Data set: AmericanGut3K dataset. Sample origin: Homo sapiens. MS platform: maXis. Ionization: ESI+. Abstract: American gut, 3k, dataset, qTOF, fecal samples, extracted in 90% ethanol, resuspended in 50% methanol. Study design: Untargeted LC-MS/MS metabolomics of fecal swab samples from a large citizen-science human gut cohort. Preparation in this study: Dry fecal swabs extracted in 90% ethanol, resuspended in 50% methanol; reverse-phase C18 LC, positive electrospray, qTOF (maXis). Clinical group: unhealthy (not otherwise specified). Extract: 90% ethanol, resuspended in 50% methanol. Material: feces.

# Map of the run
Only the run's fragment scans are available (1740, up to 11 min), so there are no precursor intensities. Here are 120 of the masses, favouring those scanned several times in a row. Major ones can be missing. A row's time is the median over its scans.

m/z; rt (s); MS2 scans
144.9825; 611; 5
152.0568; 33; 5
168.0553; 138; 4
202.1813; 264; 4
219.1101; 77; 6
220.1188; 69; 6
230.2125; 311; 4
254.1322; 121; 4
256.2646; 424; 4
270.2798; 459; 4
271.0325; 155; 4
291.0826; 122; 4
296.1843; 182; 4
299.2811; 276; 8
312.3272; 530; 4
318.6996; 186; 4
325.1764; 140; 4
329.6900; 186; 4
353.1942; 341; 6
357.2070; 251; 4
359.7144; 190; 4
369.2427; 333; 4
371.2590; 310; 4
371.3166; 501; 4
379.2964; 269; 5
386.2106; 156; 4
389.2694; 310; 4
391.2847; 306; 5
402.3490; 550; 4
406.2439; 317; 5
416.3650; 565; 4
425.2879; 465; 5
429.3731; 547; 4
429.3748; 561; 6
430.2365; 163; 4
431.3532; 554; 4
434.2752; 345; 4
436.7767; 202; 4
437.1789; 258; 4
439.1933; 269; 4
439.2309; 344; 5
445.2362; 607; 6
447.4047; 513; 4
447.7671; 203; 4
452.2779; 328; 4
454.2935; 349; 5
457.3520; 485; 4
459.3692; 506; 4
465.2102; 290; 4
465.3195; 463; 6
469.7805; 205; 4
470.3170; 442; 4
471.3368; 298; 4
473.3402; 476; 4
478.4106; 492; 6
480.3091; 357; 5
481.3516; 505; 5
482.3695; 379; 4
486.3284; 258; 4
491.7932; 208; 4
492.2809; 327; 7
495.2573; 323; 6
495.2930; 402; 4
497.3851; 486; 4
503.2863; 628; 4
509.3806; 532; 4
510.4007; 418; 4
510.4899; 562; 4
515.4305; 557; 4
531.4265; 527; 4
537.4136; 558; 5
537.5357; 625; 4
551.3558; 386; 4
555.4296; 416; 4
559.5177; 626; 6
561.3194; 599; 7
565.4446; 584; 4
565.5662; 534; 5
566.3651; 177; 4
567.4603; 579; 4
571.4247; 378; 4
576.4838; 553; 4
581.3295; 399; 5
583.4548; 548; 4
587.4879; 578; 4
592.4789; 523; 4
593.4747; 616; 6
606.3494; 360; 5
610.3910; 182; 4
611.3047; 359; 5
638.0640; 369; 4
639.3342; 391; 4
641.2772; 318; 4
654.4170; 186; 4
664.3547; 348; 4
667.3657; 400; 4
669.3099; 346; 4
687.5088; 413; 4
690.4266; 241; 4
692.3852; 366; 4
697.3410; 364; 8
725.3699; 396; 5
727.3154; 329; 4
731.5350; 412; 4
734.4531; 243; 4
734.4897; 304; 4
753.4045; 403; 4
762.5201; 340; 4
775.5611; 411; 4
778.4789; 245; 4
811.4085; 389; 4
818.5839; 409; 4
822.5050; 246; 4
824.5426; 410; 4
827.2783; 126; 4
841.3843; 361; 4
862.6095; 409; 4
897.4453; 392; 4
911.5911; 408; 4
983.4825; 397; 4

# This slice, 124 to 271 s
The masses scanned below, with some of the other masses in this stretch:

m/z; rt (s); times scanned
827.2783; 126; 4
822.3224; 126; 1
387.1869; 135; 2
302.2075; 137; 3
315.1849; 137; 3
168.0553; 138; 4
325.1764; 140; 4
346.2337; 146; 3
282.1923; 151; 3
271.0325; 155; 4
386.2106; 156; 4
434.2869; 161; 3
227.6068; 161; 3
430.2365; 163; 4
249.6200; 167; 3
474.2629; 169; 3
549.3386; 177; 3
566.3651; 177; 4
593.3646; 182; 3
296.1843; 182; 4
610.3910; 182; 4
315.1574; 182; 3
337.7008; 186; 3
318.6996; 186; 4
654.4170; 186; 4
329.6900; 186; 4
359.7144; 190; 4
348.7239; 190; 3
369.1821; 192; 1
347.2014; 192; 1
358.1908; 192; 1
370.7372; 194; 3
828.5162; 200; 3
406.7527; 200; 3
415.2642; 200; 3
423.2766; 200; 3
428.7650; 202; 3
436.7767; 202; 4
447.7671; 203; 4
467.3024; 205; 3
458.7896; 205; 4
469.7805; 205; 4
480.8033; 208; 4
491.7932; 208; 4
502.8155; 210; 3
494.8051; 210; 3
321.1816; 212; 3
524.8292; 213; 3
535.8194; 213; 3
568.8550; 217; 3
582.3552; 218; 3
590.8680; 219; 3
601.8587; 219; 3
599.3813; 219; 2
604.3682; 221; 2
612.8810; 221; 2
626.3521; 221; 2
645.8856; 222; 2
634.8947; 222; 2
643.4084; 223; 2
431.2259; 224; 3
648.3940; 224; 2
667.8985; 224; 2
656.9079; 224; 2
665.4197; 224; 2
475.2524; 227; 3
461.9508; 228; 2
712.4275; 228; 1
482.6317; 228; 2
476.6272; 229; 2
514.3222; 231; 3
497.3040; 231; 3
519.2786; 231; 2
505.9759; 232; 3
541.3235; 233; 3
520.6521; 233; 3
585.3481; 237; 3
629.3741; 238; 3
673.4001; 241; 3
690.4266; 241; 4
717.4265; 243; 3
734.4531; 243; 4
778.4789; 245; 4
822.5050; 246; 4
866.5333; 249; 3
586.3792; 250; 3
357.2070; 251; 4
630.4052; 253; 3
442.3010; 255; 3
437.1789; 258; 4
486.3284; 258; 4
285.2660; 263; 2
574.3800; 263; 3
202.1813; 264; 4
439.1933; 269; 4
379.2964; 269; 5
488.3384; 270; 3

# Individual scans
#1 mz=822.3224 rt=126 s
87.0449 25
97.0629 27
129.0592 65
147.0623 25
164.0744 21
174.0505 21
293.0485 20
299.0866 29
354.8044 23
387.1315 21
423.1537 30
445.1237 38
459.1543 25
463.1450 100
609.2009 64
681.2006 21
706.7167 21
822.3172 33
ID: Small ions: 87.0449 C4H7O2+.

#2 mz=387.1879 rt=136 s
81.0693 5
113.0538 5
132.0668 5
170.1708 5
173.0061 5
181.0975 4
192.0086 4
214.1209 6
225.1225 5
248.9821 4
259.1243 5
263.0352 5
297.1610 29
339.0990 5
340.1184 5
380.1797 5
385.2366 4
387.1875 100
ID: Best ion formula, uncertain: C16H27N4O7+. This scan alone may not settle the call.

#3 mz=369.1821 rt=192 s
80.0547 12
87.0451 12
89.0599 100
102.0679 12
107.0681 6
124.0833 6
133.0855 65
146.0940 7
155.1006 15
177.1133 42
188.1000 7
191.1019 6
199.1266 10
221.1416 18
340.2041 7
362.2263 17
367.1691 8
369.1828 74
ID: C21H25N2O4+; most likely C21H24N2O4 as [M+H]+. No structure assigned. This scan alone may not settle the call. Confidence 0.72.
Fragment ions:
191.1019 C7H15N2O4+
221.1416 C13H19NO2+•
369.1828 C21H25N2O4+ (precursor)

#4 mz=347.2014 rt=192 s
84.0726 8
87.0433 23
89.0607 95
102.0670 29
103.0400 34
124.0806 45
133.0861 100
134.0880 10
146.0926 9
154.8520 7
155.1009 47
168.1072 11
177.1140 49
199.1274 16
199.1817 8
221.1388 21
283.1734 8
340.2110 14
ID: Small ions: 87.0433 C4H7O2+.

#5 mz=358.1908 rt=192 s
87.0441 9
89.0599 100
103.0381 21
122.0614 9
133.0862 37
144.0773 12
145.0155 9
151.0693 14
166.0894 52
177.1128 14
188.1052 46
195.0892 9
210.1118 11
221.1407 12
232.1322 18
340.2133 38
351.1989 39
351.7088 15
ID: Small ions: 103.0381 C4H7O3+, 89.0599 C4H9O2+, 87.0441 C4H7O2+. Commonly read as 89.0599 (polyethylene glycol unit), though other structures fit.

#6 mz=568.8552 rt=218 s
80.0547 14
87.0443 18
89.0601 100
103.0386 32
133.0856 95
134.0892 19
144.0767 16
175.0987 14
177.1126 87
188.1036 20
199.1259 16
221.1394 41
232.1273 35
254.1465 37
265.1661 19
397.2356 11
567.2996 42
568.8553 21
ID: Small ions: 103.0386 C4H7O3+, 89.0601 C4H9O2+, 87.0443 C4H7O2+. Commonly read as 89.0601 (polyethylene glycol unit), though other structures fit.

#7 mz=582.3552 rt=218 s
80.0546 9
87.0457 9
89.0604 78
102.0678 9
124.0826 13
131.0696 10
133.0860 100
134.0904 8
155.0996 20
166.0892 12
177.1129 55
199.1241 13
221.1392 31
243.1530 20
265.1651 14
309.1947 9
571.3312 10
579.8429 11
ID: Small ions: 89.0604 C4H9O2+. Commonly read as 89.0604 (polyethylene glycol unit), though other structures fit.

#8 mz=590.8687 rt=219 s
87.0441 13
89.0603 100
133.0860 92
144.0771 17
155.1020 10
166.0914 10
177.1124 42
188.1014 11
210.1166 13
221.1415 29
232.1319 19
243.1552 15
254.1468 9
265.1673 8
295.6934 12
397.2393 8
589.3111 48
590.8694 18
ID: Small ions: 89.0603 C4H9O2+, 87.0441 C4H7O2+. Commonly read as 89.0603 (polyethylene glycol unit), though other structures fit.

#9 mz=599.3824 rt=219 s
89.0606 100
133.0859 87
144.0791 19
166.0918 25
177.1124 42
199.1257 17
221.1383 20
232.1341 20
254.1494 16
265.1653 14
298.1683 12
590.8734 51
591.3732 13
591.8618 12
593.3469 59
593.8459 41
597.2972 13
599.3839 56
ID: Unassigned.

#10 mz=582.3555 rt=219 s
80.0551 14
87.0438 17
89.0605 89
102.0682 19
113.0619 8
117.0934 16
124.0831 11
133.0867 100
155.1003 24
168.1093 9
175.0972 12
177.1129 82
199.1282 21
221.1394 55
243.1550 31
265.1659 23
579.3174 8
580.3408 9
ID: Small ions: 89.0605 C4H9O2+, 87.0438 C4H7O2+. Commonly read as 89.0605 (polyethylene glycol unit), though other structures fit.

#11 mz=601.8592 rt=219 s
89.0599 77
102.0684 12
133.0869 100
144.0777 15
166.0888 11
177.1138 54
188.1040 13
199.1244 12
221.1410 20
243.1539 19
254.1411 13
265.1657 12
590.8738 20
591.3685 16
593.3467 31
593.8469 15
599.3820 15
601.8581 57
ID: Small ions: 89.0599 C4H9O2+. Commonly read as 89.0599 (polyethylene glycol unit), though other structures fit.

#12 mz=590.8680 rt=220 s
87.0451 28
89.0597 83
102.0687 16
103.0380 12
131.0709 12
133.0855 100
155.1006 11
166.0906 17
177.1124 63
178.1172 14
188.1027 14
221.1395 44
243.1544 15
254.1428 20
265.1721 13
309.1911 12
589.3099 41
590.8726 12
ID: Small ions: 131.0709 C6H11O3+, 103.0380 C4H7O3+, 89.0597 C4H9O2+. Commonly read as 89.0597 (polyethylene glycol unit), though other structures fit.

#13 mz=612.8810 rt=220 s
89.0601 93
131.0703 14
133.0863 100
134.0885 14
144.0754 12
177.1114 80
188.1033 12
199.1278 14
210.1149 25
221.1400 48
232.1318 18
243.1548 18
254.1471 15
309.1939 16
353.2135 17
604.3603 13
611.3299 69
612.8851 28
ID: Small ions: 131.0703 C6H11O3+, 89.0601 C4H9O2+. Commonly read as 89.0601 (polyethylene glycol unit), though other structures fit.

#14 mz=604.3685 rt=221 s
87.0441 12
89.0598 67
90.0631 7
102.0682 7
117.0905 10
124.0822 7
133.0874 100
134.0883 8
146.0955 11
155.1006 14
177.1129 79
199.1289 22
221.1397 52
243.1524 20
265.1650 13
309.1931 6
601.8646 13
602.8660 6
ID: Best ion formula, uncertain: C30H54NO11+. This scan alone may not settle the call. Confidence 0.85.
Fragment ions:
87.0441 C4H7O2+
89.0598 C4H9O2+
117.0905 C6H13O2+
146.0955 C10H12N+
177.1129 C8H17O4+
221.1397 C13H19NO2+•
265.1650 C12H25O6+

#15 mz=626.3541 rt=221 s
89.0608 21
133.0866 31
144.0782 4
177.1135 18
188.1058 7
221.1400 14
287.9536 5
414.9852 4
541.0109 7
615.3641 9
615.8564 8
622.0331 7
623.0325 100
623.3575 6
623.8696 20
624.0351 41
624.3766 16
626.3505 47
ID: Best ion formula, uncertain: C30H53NNaO11+. This ion alone may not settle the call. Much of the strong signal is not assigned to this ion.

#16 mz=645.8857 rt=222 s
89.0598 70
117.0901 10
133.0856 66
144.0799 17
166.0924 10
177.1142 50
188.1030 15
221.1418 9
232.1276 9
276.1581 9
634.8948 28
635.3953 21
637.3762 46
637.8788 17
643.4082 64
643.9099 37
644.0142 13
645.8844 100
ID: Small ions: 144.0799 C10H10N+, 89.0598 C4H9O2+. Commonly read as 89.0598 (polyethylene glycol unit), though other structures fit.

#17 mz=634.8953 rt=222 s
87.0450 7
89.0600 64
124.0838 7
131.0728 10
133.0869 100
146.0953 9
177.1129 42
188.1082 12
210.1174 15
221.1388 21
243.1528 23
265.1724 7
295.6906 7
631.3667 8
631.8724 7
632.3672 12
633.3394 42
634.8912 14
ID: Small ions: 146.0953 C10H12N+, 89.0600 C4H9O2+. Commonly read as 89.0600 (polyethylene glycol unit), though other structures fit.

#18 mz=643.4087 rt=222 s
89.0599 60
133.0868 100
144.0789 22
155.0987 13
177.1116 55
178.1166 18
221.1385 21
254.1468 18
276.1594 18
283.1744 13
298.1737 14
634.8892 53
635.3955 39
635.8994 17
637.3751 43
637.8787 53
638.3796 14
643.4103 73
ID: Small ions: 89.0599 C4H9O2+. Commonly read as 89.0599 (polyethylene glycol unit), though other structures fit.

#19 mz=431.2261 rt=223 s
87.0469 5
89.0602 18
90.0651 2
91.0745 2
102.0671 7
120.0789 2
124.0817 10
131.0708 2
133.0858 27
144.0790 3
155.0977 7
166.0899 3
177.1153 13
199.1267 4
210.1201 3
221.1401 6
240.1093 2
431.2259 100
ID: Best ion formula, uncertain: C19H36NaO9+. This ion alone may not settle the call.

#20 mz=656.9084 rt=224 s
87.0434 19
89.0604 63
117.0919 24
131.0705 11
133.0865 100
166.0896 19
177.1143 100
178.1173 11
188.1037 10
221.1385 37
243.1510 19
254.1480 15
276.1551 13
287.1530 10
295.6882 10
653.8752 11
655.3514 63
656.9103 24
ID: Small ions: 131.0705 C6H11O3+, 89.0604 C4H9O2+, 87.0434 C4H7O2+. Commonly read as 89.0604 (polyethylene glycol unit), though other structures fit.

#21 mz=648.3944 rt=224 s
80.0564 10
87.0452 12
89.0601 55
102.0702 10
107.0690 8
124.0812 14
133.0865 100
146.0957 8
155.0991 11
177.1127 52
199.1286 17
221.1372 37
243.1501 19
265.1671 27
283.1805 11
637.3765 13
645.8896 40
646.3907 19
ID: Best ion formula, uncertain: C32H58NO12+. This scan alone may not settle the call. Confidence 0.81.
Fragment ions:
89.0601 C4H9O2+
146.0957 C10H12N+
177.1127 C8H17O4+
221.1372 C10H21O5+
265.1671 C15H23NO3+•

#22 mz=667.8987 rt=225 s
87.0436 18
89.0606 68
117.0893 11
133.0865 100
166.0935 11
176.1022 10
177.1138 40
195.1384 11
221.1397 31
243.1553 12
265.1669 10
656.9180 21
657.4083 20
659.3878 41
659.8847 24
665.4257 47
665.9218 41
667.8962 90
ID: Small ions: 87.0436 C4H7O2+.

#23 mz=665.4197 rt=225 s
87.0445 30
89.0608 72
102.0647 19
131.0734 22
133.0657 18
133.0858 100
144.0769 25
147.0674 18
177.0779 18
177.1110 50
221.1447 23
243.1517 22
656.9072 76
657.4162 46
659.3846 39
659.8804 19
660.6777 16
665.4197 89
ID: Best ion formula, uncertain: C32H66KO11+. This scan alone may not settle the call.

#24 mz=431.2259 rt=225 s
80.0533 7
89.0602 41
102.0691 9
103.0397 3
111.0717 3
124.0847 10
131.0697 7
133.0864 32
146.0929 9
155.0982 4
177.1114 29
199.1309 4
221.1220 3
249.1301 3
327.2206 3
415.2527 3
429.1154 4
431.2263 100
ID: C19H36NaO9+; most likely C19H36O9 as [M+Na]+. No structure assigned. This ion alone may not settle the call. Confidence 0.74.
Fragment ions:
89.0602 C4H9O2+
103.0397 C4H7O3+
131.0697 C6H11O3+
177.1114 C8H17O4+
199.1309 C9H20NaO3+
431.2263 C19H36NaO9+ (precursor)

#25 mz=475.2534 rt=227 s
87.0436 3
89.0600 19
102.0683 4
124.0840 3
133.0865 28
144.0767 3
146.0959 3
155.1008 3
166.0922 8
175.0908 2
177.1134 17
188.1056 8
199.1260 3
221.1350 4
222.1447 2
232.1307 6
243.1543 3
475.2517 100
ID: Small ions: 146.0959 C10H12N+, 89.0600 C4H9O2+, 87.0436 C4H7O2+. Commonly read as 89.0600 (polyethylene glycol unit), though other structures fit.

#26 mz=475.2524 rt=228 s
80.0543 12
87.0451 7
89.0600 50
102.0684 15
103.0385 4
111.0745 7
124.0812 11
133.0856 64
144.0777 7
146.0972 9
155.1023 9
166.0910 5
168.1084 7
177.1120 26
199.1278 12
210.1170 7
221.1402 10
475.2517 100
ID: Best ion formula, uncertain: C21H40NaO10+. This ion alone may not settle the call. Confidence 0.52.
Fragment ions:
89.0600 C4H9O2+
103.0385 C4H7O3+
177.1120 C8H17O4+
475.2517 C21H40NaO10+ (precursor)

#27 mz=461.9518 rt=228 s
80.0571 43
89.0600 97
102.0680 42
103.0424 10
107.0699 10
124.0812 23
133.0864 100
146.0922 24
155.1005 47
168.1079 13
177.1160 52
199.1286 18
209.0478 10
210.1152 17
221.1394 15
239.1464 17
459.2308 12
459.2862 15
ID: Small ions: 107.0699 C4H11O3+, 89.0600 C4H9O2+. Commonly read as 89.0600 (polyethylene glycol unit), though other structures fit.

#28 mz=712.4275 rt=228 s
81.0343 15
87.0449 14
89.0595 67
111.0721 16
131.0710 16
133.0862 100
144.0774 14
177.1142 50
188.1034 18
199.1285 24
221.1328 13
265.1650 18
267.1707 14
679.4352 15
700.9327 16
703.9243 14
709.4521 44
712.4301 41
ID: Small ions: 131.0710 C6H11O3+, 89.0595 C4H9O2+, 87.0449 C4H7O2+, 81.0343 C5H5O+. Commonly read as 89.0595 (polyethylene glycol unit), though other structures fit.

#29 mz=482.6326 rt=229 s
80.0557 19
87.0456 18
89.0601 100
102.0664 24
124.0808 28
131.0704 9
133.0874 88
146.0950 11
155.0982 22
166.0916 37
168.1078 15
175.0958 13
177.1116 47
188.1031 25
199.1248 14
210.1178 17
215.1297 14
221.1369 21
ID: Small ions: 131.0704 C6H11O3+, 89.0601 C4H9O2+. Commonly read as 89.0601 (polyethylene glycol unit), though other structures fit.

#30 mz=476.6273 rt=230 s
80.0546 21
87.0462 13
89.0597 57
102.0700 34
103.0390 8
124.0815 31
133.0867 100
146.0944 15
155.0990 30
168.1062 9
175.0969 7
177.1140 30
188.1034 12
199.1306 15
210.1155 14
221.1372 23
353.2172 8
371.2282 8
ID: Small ions: 103.0390 C4H7O3+, 89.0597 C4H9O2+. Commonly read as 89.0597 (polyethylene glycol unit), though other structures fit.

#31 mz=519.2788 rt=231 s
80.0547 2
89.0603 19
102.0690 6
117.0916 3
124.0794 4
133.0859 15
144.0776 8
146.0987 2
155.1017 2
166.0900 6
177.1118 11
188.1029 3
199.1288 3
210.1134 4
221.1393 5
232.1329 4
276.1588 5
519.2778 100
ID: C25H43O11+; most likely C25H42O11 as [M+H]+. No structure assigned. This scan alone may not settle the call. Confidence 0.71.
Fragment ions:
89.0603 C4H9O2+
117.0916 C6H13O2+
177.1118 C8H17O4+
519.2778 C25H43O11+ (precursor)
Ranked candidates for C25H42O11 [M+H]+:
O=Cc1ccc(OCCOCCOCCOCCOCCOCCOCCOCCOCCO)cc1 (17%)
something else (83%)

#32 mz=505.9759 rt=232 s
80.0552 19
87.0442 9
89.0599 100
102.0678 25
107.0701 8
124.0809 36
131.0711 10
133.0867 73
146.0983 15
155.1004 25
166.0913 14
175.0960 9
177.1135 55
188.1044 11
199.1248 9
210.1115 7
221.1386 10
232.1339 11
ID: Small ions: 107.0701 C4H11O3+, 89.0599 C4H9O2+, 87.0442 C4H7O2+. Commonly read as 89.0599 (polyethylene glycol unit), though other structures fit.

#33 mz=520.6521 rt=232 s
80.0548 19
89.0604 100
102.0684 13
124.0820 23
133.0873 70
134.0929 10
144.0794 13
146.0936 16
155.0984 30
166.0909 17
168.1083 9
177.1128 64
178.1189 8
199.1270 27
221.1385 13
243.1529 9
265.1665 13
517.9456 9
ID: Small ions: 89.0604 C4H9O2+. Commonly read as 89.0604 (polyethylene glycol unit), though other structures fit.

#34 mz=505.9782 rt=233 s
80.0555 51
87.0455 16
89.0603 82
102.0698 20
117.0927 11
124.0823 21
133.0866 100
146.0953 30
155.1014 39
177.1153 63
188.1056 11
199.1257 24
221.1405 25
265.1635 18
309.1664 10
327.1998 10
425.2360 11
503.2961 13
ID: Small ions: 146.0953 C10H12N+, 89.0603 C4H9O2+. Commonly read as 89.0603 (polyethylene glycol unit), though other structures fit.

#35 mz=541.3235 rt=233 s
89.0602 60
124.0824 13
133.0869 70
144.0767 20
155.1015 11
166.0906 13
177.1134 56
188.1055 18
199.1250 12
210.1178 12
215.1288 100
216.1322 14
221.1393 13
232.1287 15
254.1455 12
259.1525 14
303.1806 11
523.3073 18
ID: Best ion formula, uncertain: C25H49O12+. This scan alone may not settle the call.

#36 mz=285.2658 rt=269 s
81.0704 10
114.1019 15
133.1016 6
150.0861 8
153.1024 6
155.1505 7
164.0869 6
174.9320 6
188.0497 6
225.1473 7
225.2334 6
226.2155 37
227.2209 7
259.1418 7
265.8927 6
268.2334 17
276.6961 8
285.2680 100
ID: Small ions: 114.1019 C5H12N3+, 81.0704 C6H9+.

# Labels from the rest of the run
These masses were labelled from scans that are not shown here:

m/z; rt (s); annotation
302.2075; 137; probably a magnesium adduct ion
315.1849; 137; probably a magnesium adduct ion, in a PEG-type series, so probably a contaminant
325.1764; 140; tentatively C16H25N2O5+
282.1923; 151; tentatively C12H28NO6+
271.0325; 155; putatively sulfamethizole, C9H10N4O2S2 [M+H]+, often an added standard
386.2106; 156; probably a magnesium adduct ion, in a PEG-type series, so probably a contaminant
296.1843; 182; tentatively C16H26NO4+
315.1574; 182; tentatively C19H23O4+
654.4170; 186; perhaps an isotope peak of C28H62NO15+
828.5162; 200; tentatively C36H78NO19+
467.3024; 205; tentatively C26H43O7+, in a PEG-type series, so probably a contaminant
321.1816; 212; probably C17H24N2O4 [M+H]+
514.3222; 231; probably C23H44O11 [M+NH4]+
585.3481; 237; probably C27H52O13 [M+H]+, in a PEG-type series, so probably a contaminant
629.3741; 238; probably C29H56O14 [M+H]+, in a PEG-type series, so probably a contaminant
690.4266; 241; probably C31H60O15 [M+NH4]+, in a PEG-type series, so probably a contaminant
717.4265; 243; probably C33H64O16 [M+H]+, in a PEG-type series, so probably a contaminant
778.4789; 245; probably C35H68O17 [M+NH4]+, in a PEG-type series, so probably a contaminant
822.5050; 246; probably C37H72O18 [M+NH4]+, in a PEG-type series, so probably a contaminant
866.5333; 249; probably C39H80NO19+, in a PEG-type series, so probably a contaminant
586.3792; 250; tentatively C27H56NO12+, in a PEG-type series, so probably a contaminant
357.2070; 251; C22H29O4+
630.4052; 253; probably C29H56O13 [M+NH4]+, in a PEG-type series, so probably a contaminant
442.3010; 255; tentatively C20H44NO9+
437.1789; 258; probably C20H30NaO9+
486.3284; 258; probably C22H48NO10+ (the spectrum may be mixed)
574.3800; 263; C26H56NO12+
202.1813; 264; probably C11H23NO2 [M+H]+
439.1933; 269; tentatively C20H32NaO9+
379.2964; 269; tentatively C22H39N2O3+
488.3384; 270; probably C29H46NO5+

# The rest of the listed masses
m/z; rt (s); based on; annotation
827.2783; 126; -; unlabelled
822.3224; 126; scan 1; unlabelled
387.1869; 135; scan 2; tentatively C16H27N4O7+
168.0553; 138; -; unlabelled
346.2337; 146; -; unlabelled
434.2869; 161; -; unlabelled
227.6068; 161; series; likely a PEG-type polymer or detergent, in a series 44.026 Da apart in neutral mass
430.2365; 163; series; likely a PEG-type polymer or detergent, in a series 44.026 Da apart in neutral mass
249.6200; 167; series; likely a PEG-type polymer or detergent, in a series 44.026 Da apart in neutral mass
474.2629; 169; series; likely a PEG-type polymer or detergent, in a series 44.026 Da apart in neutral mass
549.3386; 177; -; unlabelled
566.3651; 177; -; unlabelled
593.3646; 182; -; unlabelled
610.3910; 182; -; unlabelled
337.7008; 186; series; likely a PEG-type polymer or detergent, in a series 44.026 Da apart in neutral mass
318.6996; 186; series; likely a PEG-type polymer or detergent, in a series 44.026 Da apart in neutral mass
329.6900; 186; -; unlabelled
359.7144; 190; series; likely a PEG-type polymer or detergent, in a series 44.026 Da apart in neutral mass
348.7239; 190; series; likely a PEG-type polymer or detergent, in a series 44.026 Da apart in neutral mass
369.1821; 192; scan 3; probably C21H24N2O4 [M+H]+
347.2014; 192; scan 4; unlabelled
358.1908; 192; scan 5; unlabelled
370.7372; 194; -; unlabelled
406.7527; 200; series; likely a PEG-type polymer or detergent, in a series 44.026 Da apart in neutral mass
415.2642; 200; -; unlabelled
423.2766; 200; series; likely a PEG-type polymer or detergent, in a series 44.026 Da apart in neutral mass
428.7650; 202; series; likely a PEG-type polymer or detergent, in a series 44.026 Da apart in neutral mass
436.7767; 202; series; likely a PEG-type polymer or detergent, in a series 44.026 Da apart in neutral mass
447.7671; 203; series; likely a PEG-type polymer or detergent, in a series 44.026 Da apart in neutral mass
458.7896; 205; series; likely a PEG-type polymer or detergent, in a series 44.026 Da apart in neutral mass
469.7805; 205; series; likely a PEG-type polymer or detergent, in a series 44.026 Da apart in neutral mass
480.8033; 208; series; likely a PEG-type polymer or detergent, in a series 44.026 Da apart in neutral mass
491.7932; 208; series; likely a PEG-type polymer or detergent, in a series 44.026 Da apart in neutral mass
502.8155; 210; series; likely a PEG-type polymer or detergent, in a series 44.026 Da apart in neutral mass
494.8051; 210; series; likely a PEG-type polymer or detergent, in a series 44.026 Da apart in neutral mass
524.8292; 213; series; likely a PEG-type polymer or detergent, in a series 44.026 Da apart in neutral mass
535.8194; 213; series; likely a PEG-type polymer or detergent, in a series 44.026 Da apart in neutral mass
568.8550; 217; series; likely a PEG-type polymer or detergent, in a series 44.026 Da apart in neutral mass
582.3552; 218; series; likely a PEG-type polymer or detergent, in a series 44.026 Da apart in neutral mass
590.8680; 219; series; likely a PEG-type polymer or detergent, in a series 44.026 Da apart in neutral mass
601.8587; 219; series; likely a PEG-type polymer or detergent, in a series 44.026 Da apart in neutral mass
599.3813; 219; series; likely a PEG-type polymer or detergent, in a series 44.026 Da apart in neutral mass
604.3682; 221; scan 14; tentatively C30H54NO11+, in a PEG-type series, so probably a contaminant
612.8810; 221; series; likely a PEG-type polymer or detergent, in a series 44.026 Da apart in neutral mass
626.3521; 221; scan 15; tentatively C30H53NNaO11+ (the spectrum may be mixed)
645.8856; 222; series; likely a PEG-type polymer or detergent, in a series 44.026 Da apart in neutral mass
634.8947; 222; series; likely a PEG-type polymer or detergent, in a series 44.026 Da apart in neutral mass
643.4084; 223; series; likely a PEG-type polymer or detergent, in a series 44.026 Da apart in neutral mass
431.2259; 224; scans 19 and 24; probably C19H36O9 [M+Na]+
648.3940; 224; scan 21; tentatively C32H58NO12+, in a PEG-type series, so probably a contaminant
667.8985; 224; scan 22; unlabelled
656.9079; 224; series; likely a PEG-type polymer or detergent, in a series 44.026 Da apart in neutral mass
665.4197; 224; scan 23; tentatively C32H66KO11+
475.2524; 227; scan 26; tentatively C21H40NaO10+
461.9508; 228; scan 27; unlabelled
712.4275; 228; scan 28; unlabelled
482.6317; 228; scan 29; unlabelled
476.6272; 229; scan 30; unlabelled
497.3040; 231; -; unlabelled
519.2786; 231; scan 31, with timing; probably C25H42O11 [M+H]+, though it may just be [M+Na]+ of the molecule that gives 514.3222 (C23H44O11)
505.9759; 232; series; likely a PEG-type polymer or detergent, in a series 44.026 Da apart in neutral mass
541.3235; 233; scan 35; tentatively C25H49O12+, in a PEG-type series, so probably a contaminant
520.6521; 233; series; likely a PEG-type polymer or detergent, in a series 44.026 Da apart in neutral mass
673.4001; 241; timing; probably [M+H]+ of the molecule that gives 690.4266 (C31H60O15), in a PEG-type series, so probably a contaminant
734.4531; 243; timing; probably [M+NH4]+ of the molecule that gives 717.4265 (C33H64O16), in a PEG-type series, so probably a contaminant
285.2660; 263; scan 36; unlabelled

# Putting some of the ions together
- At 241 s, 2 masses probably come from one molecule, C31H60O15, in a PEG-type series, so probably a contaminant: 690.4266 [M+NH4]+ and 673.4001 [M+H]+.
- At 243 s, 2 masses probably come from one molecule, C33H64O16, in a PEG-type series, so probably a contaminant: 717.4265 [M+H]+ and 734.4531 [M+NH4]+.